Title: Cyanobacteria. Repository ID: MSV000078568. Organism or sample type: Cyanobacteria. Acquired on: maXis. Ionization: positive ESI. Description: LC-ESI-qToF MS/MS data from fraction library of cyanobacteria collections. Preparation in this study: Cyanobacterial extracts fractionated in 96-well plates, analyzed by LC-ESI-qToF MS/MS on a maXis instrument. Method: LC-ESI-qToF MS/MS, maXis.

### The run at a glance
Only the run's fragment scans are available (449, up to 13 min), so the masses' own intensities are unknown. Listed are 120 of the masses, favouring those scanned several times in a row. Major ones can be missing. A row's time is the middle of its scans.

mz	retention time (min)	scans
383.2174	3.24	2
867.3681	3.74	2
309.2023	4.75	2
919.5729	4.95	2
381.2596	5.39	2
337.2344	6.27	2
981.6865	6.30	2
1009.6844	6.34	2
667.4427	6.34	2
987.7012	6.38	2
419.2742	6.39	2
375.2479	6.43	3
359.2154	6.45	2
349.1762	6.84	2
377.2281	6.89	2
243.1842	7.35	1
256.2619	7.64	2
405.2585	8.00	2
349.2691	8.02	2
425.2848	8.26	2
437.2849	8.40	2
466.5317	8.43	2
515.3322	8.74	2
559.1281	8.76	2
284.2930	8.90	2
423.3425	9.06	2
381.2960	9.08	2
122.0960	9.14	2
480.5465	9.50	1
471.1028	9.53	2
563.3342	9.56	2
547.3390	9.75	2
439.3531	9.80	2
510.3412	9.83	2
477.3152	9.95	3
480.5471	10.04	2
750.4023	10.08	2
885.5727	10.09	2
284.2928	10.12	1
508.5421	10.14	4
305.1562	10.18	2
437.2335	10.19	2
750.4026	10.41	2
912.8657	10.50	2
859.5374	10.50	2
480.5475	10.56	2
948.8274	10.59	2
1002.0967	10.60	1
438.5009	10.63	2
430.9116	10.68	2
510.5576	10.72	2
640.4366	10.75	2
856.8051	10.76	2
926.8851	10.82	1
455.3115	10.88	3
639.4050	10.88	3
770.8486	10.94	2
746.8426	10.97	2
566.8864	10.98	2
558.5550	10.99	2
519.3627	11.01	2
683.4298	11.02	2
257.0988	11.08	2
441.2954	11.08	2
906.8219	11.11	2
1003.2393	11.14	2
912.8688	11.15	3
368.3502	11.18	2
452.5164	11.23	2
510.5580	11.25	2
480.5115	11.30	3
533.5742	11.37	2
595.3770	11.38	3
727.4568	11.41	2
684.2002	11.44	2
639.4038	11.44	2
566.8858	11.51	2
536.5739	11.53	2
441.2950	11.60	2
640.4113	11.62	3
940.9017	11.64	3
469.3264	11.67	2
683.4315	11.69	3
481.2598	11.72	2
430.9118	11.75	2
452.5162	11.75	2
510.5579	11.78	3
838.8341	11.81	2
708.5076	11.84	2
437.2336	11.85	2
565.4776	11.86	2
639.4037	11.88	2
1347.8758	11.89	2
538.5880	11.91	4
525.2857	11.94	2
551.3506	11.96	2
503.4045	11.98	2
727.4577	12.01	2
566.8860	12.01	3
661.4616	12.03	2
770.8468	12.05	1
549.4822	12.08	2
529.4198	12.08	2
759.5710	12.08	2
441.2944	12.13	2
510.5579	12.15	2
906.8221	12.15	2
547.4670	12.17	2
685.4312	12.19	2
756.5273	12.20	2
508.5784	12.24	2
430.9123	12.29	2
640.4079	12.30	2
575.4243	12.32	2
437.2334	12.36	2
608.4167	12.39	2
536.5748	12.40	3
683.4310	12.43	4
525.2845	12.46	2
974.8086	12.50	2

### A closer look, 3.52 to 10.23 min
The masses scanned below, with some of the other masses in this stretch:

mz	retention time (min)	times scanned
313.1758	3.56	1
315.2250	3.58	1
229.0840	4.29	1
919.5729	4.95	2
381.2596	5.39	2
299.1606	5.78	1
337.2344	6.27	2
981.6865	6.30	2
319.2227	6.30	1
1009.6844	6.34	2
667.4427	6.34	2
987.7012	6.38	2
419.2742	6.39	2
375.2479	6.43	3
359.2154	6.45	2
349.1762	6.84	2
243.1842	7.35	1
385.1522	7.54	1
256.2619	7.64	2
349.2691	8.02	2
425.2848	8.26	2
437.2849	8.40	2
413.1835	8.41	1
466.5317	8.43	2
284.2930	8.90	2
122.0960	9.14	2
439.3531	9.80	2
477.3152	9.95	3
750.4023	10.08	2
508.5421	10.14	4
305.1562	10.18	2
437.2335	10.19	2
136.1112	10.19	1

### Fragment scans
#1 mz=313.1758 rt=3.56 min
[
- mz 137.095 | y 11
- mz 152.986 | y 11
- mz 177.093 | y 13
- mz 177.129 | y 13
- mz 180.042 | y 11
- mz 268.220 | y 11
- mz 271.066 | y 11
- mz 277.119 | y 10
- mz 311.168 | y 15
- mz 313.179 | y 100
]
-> Best ion formula, uncertain: C18H26NaO3+. This ion alone may not settle the call.

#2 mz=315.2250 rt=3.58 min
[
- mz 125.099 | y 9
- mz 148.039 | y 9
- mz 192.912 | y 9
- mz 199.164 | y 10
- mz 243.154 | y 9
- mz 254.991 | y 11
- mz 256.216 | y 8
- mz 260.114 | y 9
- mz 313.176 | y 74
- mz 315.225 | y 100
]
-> Best ion formula, uncertain: C14H32N2NaO4+. This ion alone may not settle the call.

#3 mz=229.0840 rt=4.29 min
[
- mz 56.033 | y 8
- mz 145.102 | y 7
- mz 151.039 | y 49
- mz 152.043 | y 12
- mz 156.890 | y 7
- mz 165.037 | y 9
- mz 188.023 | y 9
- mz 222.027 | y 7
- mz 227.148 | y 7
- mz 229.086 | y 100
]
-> Best ion formula, uncertain: C14H13O3+.

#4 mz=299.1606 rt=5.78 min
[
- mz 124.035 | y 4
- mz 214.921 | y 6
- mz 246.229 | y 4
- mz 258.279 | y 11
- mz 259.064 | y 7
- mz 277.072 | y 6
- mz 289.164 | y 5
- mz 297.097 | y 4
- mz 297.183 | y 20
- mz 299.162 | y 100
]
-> Best ion formula, uncertain: C17H24NaO3+. This ion alone may not settle the call.

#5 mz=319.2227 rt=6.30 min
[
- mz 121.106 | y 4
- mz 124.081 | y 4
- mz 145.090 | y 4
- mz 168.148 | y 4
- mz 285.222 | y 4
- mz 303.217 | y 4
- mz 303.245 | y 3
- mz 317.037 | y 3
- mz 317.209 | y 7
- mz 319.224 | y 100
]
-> The ion is C18H32NaO3+. This ion alone may not settle the call.

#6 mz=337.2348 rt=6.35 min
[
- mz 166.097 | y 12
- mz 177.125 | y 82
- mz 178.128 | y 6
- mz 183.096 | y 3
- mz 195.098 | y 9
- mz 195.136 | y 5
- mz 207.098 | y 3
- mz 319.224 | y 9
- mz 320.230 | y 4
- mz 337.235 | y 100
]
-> Likely formula C18H34O4 ([M+Na]+, ion C18H34NaO4+).
Fragment ions:
m/z 195.098 C9H16NaO3+
m/z 319.224 C18H32NaO3+ loss of H2O
m/z 337.235 C18H34NaO4+ (precursor)

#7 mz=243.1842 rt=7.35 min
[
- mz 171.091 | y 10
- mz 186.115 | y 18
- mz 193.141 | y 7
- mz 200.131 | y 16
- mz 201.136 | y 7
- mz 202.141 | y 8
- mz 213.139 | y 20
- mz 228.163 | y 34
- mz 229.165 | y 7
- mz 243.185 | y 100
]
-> Best ion formula, uncertain: C16H23N2+.
Fragment ions:
m/z 171.091 C11H11N2+ loss of C5H12
m/z 213.139 C14H17N2+ loss of C2H6
m/z 243.185 C16H23N2+ (precursor)

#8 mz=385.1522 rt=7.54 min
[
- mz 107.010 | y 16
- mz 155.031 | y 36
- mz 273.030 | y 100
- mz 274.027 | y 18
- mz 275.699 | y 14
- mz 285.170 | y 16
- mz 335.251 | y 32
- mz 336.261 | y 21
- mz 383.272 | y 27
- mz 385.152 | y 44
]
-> Best ion formula, uncertain: C20H27NaO4P+. A better scan would help confirm this.

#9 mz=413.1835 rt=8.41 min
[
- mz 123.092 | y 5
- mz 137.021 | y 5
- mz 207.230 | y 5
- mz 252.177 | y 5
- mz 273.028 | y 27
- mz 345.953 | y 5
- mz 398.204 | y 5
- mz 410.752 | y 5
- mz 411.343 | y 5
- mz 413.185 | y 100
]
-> [M+Na]+ of C22H31O4P, probably Isodecyl diphenyl phosphate, CC(C)CCCCCCCOP(=O)(Oc1ccccc1)Oc1ccccc1.

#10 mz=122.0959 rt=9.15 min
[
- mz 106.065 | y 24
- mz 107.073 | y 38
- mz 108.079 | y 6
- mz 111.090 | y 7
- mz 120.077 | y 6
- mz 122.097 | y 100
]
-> [M+H]+ of C8H11N; a weak lead is N,N-Dimethylaniline, CN(C)c1ccccc1 or something close to it. Class: Pyridines and derivatives.
Possible structures for C8H11N [M+H]+ (probability):
N,N-Dimethylaniline, CN(C)c1ccccc1 (29%)
2,4,6-Trimethylpyridine, Cc1cc(C)nc(C)c1 (5%)
something else (66%)
Fragment ions:
m/z 106.065 C7H8N+ loss of CH4
m/z 108.079 C7H10N+ loss of CH2
m/z 122.097 C8H12N+ (precursor)

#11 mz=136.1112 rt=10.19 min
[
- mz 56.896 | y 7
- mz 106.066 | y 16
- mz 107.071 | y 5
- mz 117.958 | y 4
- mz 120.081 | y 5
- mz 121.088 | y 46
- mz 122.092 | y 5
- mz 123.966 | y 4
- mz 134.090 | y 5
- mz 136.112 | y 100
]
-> The ion is C9H14N+.
Fragment ions:
m/z 106.066 C7H8N+ loss of C2H6
m/z 120.081 C8H10N+ loss of CH4
m/z 136.112 C9H14N+ (precursor)

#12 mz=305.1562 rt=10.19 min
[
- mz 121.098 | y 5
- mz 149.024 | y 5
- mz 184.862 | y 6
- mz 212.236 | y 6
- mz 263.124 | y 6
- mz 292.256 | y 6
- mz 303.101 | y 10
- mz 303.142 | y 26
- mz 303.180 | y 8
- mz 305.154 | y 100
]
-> Best ion formula, uncertain: C16H22ClN4+. A better scan would help confirm this.

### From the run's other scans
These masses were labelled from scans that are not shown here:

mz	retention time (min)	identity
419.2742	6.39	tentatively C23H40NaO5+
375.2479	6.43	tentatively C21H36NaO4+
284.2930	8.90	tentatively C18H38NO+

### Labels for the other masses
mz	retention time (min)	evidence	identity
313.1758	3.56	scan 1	tentatively C18H26NaO3+
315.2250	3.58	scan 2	tentatively C14H32N2NaO4+
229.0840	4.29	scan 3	tentatively C14H13O3+
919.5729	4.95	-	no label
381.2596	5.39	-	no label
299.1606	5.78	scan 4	tentatively C17H24NaO3+
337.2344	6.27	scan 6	probably C18H34O4 [M+Na]+
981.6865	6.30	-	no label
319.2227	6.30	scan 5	probably C18H32NaO3+
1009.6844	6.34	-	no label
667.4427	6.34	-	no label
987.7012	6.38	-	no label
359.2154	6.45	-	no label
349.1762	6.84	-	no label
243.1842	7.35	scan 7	tentatively C16H23N2+
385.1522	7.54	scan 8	tentatively C20H27NaO4P+
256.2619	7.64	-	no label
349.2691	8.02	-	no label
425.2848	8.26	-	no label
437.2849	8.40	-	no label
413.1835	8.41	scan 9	likely Isodecyl diphenyl phosphate, C22H31O4P [M+Na]+, usually a lab contaminant
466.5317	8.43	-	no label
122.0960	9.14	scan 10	tentatively N,N-Dimethylaniline or an isomer, C8H11N [M+H]+, usually a lab contaminant
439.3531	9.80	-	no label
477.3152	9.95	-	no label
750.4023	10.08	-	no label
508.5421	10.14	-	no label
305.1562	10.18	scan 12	tentatively C16H22ClN4+
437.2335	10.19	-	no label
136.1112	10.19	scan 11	C9H14N+